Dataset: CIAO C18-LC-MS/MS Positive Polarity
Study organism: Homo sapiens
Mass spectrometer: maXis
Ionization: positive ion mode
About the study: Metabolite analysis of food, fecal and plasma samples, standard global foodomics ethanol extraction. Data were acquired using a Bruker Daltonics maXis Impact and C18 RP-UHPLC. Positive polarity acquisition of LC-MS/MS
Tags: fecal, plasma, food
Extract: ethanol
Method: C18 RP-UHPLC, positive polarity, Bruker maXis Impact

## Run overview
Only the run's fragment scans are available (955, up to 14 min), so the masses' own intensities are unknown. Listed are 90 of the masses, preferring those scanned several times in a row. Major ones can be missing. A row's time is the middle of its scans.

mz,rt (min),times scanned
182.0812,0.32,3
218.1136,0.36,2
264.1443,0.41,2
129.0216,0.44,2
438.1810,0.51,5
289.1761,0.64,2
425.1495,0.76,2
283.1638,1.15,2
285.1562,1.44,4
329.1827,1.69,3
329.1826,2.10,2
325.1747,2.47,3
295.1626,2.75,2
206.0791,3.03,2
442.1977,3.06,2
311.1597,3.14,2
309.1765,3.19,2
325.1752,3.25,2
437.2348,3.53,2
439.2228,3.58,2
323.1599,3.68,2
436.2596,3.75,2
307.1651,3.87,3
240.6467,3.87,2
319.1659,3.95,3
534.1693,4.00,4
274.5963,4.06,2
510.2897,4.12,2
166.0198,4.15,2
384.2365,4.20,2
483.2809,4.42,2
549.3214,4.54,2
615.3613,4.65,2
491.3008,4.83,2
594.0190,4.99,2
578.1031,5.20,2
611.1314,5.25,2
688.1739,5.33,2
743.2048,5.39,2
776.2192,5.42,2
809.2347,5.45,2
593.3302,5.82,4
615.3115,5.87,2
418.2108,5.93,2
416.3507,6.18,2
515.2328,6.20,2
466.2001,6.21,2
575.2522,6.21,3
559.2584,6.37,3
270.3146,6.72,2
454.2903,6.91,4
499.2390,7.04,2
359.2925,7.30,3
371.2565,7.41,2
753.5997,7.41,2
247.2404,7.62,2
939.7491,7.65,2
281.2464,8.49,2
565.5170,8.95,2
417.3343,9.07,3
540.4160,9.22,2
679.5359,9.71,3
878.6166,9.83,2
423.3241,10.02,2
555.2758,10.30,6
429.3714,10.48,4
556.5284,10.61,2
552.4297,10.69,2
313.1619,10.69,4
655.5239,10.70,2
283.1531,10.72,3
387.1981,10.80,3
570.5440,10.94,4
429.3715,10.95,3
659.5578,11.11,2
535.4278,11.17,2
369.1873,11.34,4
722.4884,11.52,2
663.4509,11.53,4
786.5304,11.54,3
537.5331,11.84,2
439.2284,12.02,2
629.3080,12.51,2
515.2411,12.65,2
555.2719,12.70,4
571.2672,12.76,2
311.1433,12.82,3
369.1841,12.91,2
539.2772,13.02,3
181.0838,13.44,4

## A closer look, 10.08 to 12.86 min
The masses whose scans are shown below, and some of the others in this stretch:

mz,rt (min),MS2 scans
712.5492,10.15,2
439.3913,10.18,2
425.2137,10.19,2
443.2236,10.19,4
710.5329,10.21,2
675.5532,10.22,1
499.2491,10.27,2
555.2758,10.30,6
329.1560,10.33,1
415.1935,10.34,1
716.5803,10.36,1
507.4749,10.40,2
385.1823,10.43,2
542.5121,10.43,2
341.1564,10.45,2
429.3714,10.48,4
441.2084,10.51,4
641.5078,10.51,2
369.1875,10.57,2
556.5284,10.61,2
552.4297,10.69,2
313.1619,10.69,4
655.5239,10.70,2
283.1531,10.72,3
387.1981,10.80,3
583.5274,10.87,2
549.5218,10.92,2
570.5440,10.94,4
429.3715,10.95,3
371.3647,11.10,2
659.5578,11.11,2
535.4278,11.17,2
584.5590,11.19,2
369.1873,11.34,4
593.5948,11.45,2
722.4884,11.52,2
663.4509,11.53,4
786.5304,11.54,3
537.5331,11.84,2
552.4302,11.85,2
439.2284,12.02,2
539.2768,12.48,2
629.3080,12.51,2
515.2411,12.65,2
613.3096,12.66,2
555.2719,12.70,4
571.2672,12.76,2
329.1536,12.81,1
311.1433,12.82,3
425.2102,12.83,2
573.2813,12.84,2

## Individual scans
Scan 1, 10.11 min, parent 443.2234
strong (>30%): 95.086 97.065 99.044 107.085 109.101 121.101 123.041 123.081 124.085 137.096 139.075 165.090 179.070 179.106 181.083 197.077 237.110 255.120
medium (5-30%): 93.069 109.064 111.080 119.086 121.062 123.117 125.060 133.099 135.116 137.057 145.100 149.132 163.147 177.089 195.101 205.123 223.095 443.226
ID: Best ion formula, uncertain: C20H36NaO9+. A better scan would help confirm this.
Assigned peaks:
  93.069 C7H9+
  95.086 C7H11+
  97.065 C6H9O+
  99.044 C5H7O2+
  107.085 C8H11+
  109.064 C7H9O+
  109.101 C8H13+
  111.080 C7H11O+
  119.086 C9H11+
  121.062 C6H10NaO+
  121.101 C9H13+
  123.117 C9H15+
  125.060 C7H9O2+
  135.116 C10H15+
  137.057 C6H10NaO2+
  137.096 C9H13O+
  139.075 C8H11O2+
  145.100 C11H13+
  149.132 C11H17+
  163.147 C12H19+
  165.090 C10H13O2+
  177.089 C9H14NaO2+
  179.070 C10H11O3+
  179.106 C11H15O2+
  181.083 C8H14NaO3+
  195.101 C11H15O3+
  197.077 C8H14NaO4+
  237.110 C11H18NaO4+
  255.120 C11H20NaO5+
  443.226 C20H36NaO9+ precursor

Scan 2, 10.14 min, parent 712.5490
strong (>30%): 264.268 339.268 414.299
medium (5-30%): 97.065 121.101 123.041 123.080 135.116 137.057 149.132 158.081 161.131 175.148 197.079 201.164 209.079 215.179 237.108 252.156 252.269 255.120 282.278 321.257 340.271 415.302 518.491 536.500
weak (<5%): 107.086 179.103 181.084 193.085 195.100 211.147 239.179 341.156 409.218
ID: Tentatively CCCCCC=CCC=CCCCCCCCC(=O)OC1CCC2(C)C(CCC3C2CC(O)C2(C)C(C(C)CCC(=O)NCC(=O)O)CCC32)C1 or a related isomer (C44H73NO6, [M+H]+). Likely class: Steroids and steroid derivatives.
Assigned peaks:
  97.065 C6H9O+
  107.086 C8H11+
  121.101 C9H13+
  135.116 C10H15+
  149.132 C11H17+
  158.081 C7H12NO3+
  175.148 C13H19+
  193.085 C11H13O3+
  195.100 C11H15O3+
  197.079 C10H13O4+
  201.164 C15H21+
  211.147 C16H19+
  215.179 C16H23+
  239.179 C18H23+
  252.269 C17H34N+
  264.268 C18H34N+
  282.278 C18H36NO+
  321.257 C24H33+
  339.268 C24H35O+
  414.299 C26H40NO3+
  518.491 C34H64NO2+
  536.500 C34H66NO3+

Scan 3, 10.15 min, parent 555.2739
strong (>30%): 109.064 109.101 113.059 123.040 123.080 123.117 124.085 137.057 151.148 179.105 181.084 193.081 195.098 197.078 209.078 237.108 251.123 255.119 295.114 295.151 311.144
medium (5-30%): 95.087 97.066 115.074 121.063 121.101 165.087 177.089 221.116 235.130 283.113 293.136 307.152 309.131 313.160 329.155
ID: Small ions: 151.148 C11H19+, 123.117 C9H15+, 121.101 C9H13+, 109.101 C8H13+. Formula: undetermined. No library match.

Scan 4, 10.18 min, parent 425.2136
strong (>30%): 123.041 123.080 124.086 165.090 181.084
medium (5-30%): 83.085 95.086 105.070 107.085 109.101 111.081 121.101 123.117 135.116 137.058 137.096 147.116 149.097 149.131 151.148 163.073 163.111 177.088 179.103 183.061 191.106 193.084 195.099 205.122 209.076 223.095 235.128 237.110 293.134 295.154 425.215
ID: Likely formula C20H34O8 ([M+Na]+, ion C20H34NaO8+). A better scan would help confirm this.
Assigned peaks:
  83.085 C6H11+
  95.086 C7H11+
  105.070 C8H9+
  107.085 C8H11+
  109.101 C8H13+
  111.081 C7H11O+
  121.101 C9H13+
  123.117 C9H15+
  135.116 C10H15+
  137.058 C6H10NaO2+
  137.096 C9H13O+
  147.116 C11H15+
  149.131 C11H17+
  151.148 C11H19+
  163.073 C8H12NaO2+
  163.111 C11H15O+
  165.090 C10H13O2+
  177.088 C9H14NaO2+
  179.103 C9H16NaO2+
  181.084 C8H14NaO3+
  183.061 C7H12NaO4+
  191.106 C12H15O2+
  193.084 C9H14NaO3+
  195.099 C9H16NaO3+
  205.122 C13H17O2+
  293.134 C14H22NaO5+
  295.154 C16H23O5+
  425.215 C20H34NaO8+ precursor

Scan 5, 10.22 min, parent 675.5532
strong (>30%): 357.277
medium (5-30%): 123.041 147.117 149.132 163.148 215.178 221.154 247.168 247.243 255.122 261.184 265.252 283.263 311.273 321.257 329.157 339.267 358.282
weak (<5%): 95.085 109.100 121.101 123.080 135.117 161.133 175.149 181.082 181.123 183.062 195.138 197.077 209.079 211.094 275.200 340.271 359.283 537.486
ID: Likely formula C42H74O6 ([M+H]+, ion C42H75O6+).
Chance of each structure for C42H74O6 [M+H]+:
  CCCCCCC(O)CCCCCCCCCCC(=O)OC1CCC2(C)C(CCC3C2CC(O)C2(C)C(C(C)CCC(=O)O)CCC32)C1 (in silico) 0.08
  CCCCCCC(O)CCCCCCCCCCC(=O)OC1CCC2(C)C(C1)CC(O)C1C2CCC2(C)C(C(C)CCC(=O)O)CCC12 (in silico) 0.06
  other 0.86
Assigned peaks:
  95.085 C7H11+
  109.100 C8H13+
  135.117 C10H15+
  147.117 C11H15+
  149.132 C11H17+
  163.148 C12H19+
  215.178 C16H23+
  221.154 C14H21O2+
  247.168 C16H23O2+
  247.243 C18H31+
  255.122 C13H19O5+
  261.184 C17H25O2+
  265.252 C18H33O+
  275.200 C18H27O2+
  283.263 C18H35O2+
  311.273 C23H35+
  321.257 C24H33+
  339.267 C24H35O+
  357.277 C24H37O2+
  537.486 C34H65O4+

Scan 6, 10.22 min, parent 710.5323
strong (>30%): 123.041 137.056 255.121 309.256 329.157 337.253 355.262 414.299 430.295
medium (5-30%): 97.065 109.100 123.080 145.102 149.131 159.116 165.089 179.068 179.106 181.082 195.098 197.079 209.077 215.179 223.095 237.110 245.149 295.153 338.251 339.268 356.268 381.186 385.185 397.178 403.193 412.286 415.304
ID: Likely formula C44H71NO6 ([M+H]+, ion C44H72NO6+). A better scan would help confirm this.
Chance of each structure for C44H71NO6 [M+H]+:
  CCCCCC=CCC=CCCCCCCCC(=O)OC1CCC2(C)C(CCC3C2CC(=O)C2(C)C(C(C)CCC(=O)NCC(=O)O)CCC32)C1 (in silico) 0.17
  other 0.83
Assigned peaks:
  97.065 C6H9O+
  109.100 C8H13+
  149.131 C11H17+
  159.116 C12H15+
  179.106 C11H15O2+
  215.179 C16H23+
  223.095 C12H15O4+
  255.121 C13H19O5+
  295.153 C16H23O5+
  309.256 C23H33+
  337.253 C24H33O+
  338.251 C16H36NO6+
  339.268 C24H35O+
  355.262 C24H35O2+
  381.186 C27H25O2+
  385.185 C22H27NO5+•
  412.286 C26H38NO3+
  414.299 C26H40NO3+
  430.295 C26H40NO4+

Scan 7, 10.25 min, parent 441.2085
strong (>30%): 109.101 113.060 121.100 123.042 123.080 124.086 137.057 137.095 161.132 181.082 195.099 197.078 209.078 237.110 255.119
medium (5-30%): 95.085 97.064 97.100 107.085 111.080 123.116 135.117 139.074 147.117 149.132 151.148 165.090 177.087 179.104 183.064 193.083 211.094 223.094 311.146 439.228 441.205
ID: Likely formula C20H34O9 ([M+Na]+, ion C20H34NaO9+). A better scan would help confirm this.
Assigned peaks:
  95.085 C7H11+
  97.064 C6H9O+
  97.100 C7H13+
  107.085 C8H11+
  109.101 C8H13+
  111.080 C7H11O+
  113.060 C6H9O2+
  121.100 C9H13+
  123.116 C9H15+
  135.117 C10H15+
  137.057 C6H10NaO2+
  137.095 C9H13O+
  139.074 C6H12NaO2+
  147.117 C11H15+
  149.132 C11H17+
  151.148 C11H19+
  161.132 C12H17+
  165.090 C10H13O2+
  177.087 C9H14NaO2+
  179.104 C9H16NaO2+
  181.082 C8H14NaO3+
  183.064 C9H11O4+
  193.083 C9H14NaO3+
  195.099 C9H16NaO3+
  197.078 C8H14NaO4+
  209.078 C9H14NaO4+
  223.094 C10H16NaO4+
  255.119 C11H20NaO5+
  441.205 C20H34NaO9+ precursor

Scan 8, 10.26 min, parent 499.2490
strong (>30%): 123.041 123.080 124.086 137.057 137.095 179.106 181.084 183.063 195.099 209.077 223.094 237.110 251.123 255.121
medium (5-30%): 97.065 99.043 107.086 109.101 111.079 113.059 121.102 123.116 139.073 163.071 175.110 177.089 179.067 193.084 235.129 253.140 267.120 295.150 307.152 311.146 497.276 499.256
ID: Best ion formula, uncertain: C23H40NaO10+.
Assigned peaks:
  97.065 C6H9O+
  99.043 C5H7O2+
  107.086 C8H11+
  109.101 C8H13+
  111.079 C7H11O+
  113.059 C6H9O2+
  121.102 C9H13+
  123.116 C9H15+
  137.057 C6H10NaO2+
  137.095 C9H13O+
  139.073 C6H12NaO2+
  175.110 C12H15O+
  177.089 C9H14NaO2+
  179.067 C8H12NaO3+
  179.106 C11H15O2+
  181.084 C8H14NaO3+
  183.063 C9H11O4+
  193.084 C9H14NaO3+
  195.099 C9H16NaO3+
  209.077 C9H14NaO4+
  223.094 C10H16NaO4+
  235.129 C12H20NaO3+
  253.140 C12H22NaO4+
  267.120 C12H20NaO5+
  295.150 C14H24NaO5+
  307.152 C15H24NaO5+
  311.146 C14H24NaO6+

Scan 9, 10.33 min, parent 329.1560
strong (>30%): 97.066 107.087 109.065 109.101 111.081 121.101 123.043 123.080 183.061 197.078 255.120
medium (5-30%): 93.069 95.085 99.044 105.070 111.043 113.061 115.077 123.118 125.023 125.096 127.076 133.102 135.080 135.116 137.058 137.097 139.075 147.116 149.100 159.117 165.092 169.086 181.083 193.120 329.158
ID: Best ion formula, uncertain: C16H25O7+. The call may need more than this one scan.
Chance of each structure for C16H24O7 [M+H]+:
  Rhododendrin, CC(CCc1ccc(O)cc1)OC1OC(CO)C(O)C(O)C1O 0.20
  CC(O)CCc1ccc(OC2OC(CO)C(O)C(O)C2O)cc1 0.05
  other 0.75
Assigned peaks:
  93.069 C7H9+
  95.085 C7H11+
  97.066 C6H9O+
  99.044 C5H7O2+
  105.070 C8H9+
  109.065 C7H9O+
  109.101 C8H13+
  111.043 C6H7O2+
  111.081 C7H11O+
  121.101 C9H13+
  125.023 C6H5O3+
  125.096 C8H13O+
  133.102 C10H13+
  135.080 C9H11O+
  135.116 C10H15+
  139.075 C8H11O2+
  147.116 C11H15+
  159.117 C12H15+
  169.086 C9H13O3+
  329.158 C16H25O7+ precursor

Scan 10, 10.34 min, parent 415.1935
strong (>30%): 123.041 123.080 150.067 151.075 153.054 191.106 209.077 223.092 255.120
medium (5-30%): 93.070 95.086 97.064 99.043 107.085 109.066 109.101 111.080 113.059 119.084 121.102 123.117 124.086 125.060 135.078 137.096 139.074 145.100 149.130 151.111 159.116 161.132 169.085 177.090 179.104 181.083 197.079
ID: Small ions: 161.132 C12H17+, 159.116 C12H15+, 145.100 C11H13+, 125.060 C7H9O2+, 124.086 C6H10N3+, 123.117 C9H15+, 121.102 C9H13+, 119.084 C9H11+, 111.080 C7H11O+, 109.101 C8H13+, 107.085 C8H11+, 93.070 C7H9+. Formula: undetermined. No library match.

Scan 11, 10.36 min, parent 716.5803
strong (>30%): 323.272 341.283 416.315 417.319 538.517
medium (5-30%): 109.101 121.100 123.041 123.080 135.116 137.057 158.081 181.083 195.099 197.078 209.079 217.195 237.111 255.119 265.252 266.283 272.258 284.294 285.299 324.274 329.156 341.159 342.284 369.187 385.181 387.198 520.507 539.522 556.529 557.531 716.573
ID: Likely formula C44H77NO6 ([M+H]+, ion C44H78NO6+).
Chance of each structure for C44H77NO6 [M+H]+:
  CCCCCCC(O)CCCCCCCCCCC(=O)OC1CCC2(C)C(CCC3C2CCC2(C)C(C(C)CCC(=O)NCC(=O)O)CCC32)C1 (in silico) 0.16
  CCCCCCC(O)CCCCCCCCCCC(=O)OC1CC2C(CCC3CCCCC32C)C2CCC(C(C)CCC(=O)NCC(=O)O)C12C (in silico) 0.04
  other 0.80
Assigned peaks:
  109.101 C8H13+
  121.100 C9H13+
  135.116 C10H15+
  158.081 C7H12NO3+
  209.079 C11H13O4+
  217.195 C16H25+
  237.111 C13H17O4+
  265.252 C18H33O+
  266.283 C18H36N+
  272.258 C16H34NO2+
  284.294 C18H38NO+
  323.272 C24H35+
  341.283 C24H37O+
  416.315 C26H42NO3+
  520.507 C34H66NO2+
  538.517 C34H68NO3+
  556.529 C34H70NO4+
  716.573 C44H78NO6+ precursor

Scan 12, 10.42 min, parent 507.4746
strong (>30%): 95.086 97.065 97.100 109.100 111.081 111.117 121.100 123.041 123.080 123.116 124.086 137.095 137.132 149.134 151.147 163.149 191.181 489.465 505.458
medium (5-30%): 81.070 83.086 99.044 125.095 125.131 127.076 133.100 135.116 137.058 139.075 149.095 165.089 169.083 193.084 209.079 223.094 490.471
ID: Mass differences fit H2O to 489.465. Ranked ion formulas (unconfirmed): C33H63O3+ 0.89. If right, neutral C33H62O3, [M+H]+. If C33H63O3+: assigned ions: 489.465 C33H61O2+, 151.147 C11H19+, 149.095 C10H13O+, 139.075 C8H11O2+, 137.132 C10H17+, 137.095 C9H13O+, 135.116 C10H15+, 133.100 C10H13+, 127.076 C7H11O2+, 125.131 C9H17+, 125.095 C8H13O+, 123.116 C9H15+, 121.100 C9H13+, 111.117 C8H15+, 109.100 C8H13+, 99.044 C5H7O2+, 97.100 C7H13+, 97.065 C6H9O+, 95.086 C7H11+, 83.086 C6H11+, 81.070 C6H9+. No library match.

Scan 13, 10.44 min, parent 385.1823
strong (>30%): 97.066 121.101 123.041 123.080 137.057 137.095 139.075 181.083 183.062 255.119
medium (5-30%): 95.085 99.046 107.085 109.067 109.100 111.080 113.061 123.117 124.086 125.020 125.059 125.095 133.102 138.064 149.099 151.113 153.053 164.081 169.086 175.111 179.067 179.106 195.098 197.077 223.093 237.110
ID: Small ions: 133.102 C10H13+, 123.117 C9H15+, 121.101 C9H13+, 109.100 C8H13+, 107.085 C8H11+, 95.085 C7H11+. Ranked ion formulas (unconfirmed): C17H30NaO8+ 0.18. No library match.

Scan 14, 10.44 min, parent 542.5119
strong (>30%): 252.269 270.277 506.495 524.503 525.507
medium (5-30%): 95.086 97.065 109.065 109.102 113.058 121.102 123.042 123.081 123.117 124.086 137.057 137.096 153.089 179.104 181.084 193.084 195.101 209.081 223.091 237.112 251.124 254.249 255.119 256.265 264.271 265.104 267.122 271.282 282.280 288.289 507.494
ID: Likely formula C33H67NO4 ([M+H]+, ion C33H68NO4+).
Assigned peaks:
  95.086 C7H11+
  97.065 C6H9O+
  109.065 C7H9O+
  109.102 C8H13+
  113.058 C6H9O2+
  121.102 C9H13+
  123.117 C9H15+
  137.096 C9H13O+
  252.269 C17H34N+
  254.249 C16H32NO+
  270.277 C17H36NO+
  288.289 C17H38NO2+
  524.503 C33H66NO3+ (H2O lost)

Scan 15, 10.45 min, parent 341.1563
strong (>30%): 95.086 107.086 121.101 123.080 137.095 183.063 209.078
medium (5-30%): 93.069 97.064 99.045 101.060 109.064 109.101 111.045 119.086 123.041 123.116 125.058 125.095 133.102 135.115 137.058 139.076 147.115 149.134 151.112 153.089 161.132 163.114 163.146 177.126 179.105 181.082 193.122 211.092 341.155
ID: Best ion formula, uncertain: C15H26NaO7+. This ion alone may not settle the call.
Assigned peaks:
  93.069 C7H9+
  95.086 C7H11+
  97.064 C6H9O+
  101.060 C5H9O2+
  107.086 C8H11+
  109.064 C7H9O+
  109.101 C8H13+
  119.086 C9H11+
  121.101 C9H13+
  123.116 C9H15+
  125.095 C8H13O+
  133.102 C10H13+
  137.058 C8H9O2+
  137.095 C9H13O+
  139.076 C8H11O2+
  147.115 C11H15+
  151.112 C10H15O+
  153.089 C7H14NaO2+
  161.132 C12H17+
  177.126 C12H17O+
  179.105 C11H15O2+
  181.082 C8H14NaO3+
  183.063 C7H12NaO4+
  193.122 C12H17O2+
  209.078 C9H14NaO4+
  211.092 C9H16NaO4+
  341.155 C15H26NaO7+ precursor

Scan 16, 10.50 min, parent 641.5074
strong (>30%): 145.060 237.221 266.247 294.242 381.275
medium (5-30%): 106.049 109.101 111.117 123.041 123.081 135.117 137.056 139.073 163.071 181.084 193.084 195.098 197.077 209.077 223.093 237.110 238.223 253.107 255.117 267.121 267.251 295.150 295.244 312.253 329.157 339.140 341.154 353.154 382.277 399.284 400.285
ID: Likely formula C36H68N2O7 ([M+H]+, ion C36H69N2O7+).
Chance of each structure for C36H68N2O7 [M+H]+:
  NAGlySer 15:0/16:0, CCCCCCCCCCCCCCC(=O)OC(CCCCCCCC)CCCCCCC(=O)NCC(=O)NC(CO)C(=O)O 0.23
  CC(C)CCCCCCCCCCCC(=O)OC(CCCCCCCCCCC(C)C)CC(=O)NCC(=O)NC(CO)C(=O)O 0.18
  Topostin D (D640), CCCCCCCCCCCCCC(CC(=O)NCC(=O)NC(CO)C(=O)O)OC(=O)CCCCCCCCCCCC(C)C 0.11
  other 0.48
Assigned peaks:
  106.049 C3H8NO3+
  109.101 C8H13+
  111.117 C8H15+
  135.117 C10H15+
  145.060 C5H9N2O3+
  163.071 C5H11N2O4+
  195.098 C6H15N2O5+
  197.077 C5H13N2O6+
  209.077 C6H13N2O6+
  237.221 C16H29O+
  253.107 C13H17O5+
  266.247 C17H32NO+
  267.121 C14H19O5+
  294.242 C18H32NO2+
  295.150 C11H23N2O7+
  312.253 C18H34NO3+
  329.157 C16H25O7+
  381.275 C21H37N2O4+
  399.284 C21H39N2O5+

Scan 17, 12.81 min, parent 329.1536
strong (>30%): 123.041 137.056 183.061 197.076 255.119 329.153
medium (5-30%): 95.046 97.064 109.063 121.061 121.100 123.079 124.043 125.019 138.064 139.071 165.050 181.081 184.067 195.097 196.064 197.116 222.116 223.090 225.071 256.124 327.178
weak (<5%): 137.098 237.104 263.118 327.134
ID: Best ion formula, uncertain: C14H26NaO7+. A better scan would help confirm this.
Assigned peaks:
  95.046 C4H8NaO+
  97.064 C6H9O+
  109.063 C5H10NaO+
  121.061 C6H10NaO+
  121.100 C9H13+
  137.056 C6H10NaO2+
  139.071 C6H12NaO2+
  183.061 C7H12NaO4+
  197.116 C11H17O3+
  225.071 C9H14NaO5+
  255.119 C11H20NaO5+ (C3H6O2 lost)
  329.153 C14H26NaO7+ precursor

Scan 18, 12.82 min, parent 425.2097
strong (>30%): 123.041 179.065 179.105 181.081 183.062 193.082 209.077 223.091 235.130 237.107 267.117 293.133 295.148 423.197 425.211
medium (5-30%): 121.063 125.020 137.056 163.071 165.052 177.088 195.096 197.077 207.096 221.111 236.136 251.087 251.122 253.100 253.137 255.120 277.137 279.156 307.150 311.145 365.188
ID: Best ion formula, uncertain: C20H34NaO8+. A better scan would help confirm this.
Assigned peaks:
  121.063 C6H10NaO+
  125.020 C4H6NaO3+
  165.052 C7H10NaO3+
  177.088 C9H14NaO2+
  179.105 C9H16NaO2+
  183.062 C7H12NaO4+
  193.082 C9H14NaO3+
  197.077 C8H14NaO4+
  209.077 C9H14NaO4+
  235.130 C12H20NaO3+
  237.107 C11H18NaO4+
  251.087 C11H16NaO5+
  279.156 C14H24NaO4+
  307.150 C15H24NaO5+
  311.145 C14H24NaO6+
  425.211 C20H34NaO8+ precursor

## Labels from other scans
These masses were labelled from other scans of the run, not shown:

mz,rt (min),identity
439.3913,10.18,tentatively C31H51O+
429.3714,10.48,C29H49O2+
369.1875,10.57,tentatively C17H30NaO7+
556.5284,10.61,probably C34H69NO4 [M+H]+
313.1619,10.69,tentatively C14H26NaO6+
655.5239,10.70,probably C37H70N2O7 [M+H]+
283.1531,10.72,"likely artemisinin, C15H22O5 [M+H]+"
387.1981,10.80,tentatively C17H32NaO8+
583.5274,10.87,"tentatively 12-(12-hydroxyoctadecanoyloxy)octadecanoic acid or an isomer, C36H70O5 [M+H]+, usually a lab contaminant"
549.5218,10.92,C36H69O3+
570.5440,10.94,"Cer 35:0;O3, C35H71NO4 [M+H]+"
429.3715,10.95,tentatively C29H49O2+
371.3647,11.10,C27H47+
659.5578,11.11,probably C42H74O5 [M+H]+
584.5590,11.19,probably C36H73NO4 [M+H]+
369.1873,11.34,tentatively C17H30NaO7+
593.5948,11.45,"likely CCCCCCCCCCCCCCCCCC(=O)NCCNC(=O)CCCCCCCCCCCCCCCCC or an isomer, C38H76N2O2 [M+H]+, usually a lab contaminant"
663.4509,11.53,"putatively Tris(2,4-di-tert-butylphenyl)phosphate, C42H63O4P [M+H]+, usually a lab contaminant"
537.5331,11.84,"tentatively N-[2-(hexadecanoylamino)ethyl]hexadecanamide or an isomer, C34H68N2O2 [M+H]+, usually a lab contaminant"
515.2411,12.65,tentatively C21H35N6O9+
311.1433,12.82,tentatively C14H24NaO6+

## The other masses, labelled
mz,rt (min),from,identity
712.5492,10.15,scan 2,"tentatively CCCCCC=CCC=CCCCCCCCC(=O)OC1CCC2(C)C(CCC3C2CC(O)C2(C)C(C(C)CCC(=O)NCC(=O)O)CCC32)C1 or an isomer, C44H73NO6 [M+H]+"
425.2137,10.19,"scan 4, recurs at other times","probably C20H34O8 [M+Na]+ (perhaps background, or a peak's tail)"
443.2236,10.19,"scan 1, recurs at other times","tentatively C20H36NaO9+ (perhaps background, or a peak's tail)"
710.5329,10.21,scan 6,probably C44H71NO6 [M+H]+
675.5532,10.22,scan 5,probably C42H74O6 [M+H]+
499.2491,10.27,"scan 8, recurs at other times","tentatively C23H40NaO10+ (perhaps background, or a peak's tail)"
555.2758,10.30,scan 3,no label
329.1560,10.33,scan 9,tentatively C16H25O7+
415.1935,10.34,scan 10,no label
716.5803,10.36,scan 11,probably C44H77NO6 [M+H]+
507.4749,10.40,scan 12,no label
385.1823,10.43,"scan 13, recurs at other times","no label (perhaps background, or a peak's tail)"
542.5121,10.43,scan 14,probably C33H67NO4 [M+H]+
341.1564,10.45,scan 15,tentatively C15H26NaO7+
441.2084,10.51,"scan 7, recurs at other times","probably C20H34O9 [M+Na]+ (perhaps background, or a peak's tail)"
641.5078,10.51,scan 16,probably C36H68N2O7 [M+H]+
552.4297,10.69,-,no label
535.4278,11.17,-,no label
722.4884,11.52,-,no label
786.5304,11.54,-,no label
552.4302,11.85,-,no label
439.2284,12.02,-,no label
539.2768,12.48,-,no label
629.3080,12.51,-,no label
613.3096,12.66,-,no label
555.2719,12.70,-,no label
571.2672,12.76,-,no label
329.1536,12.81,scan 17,tentatively C14H26NaO7+
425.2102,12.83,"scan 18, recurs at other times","tentatively C20H34NaO8+ (perhaps background, or a peak's tail)"
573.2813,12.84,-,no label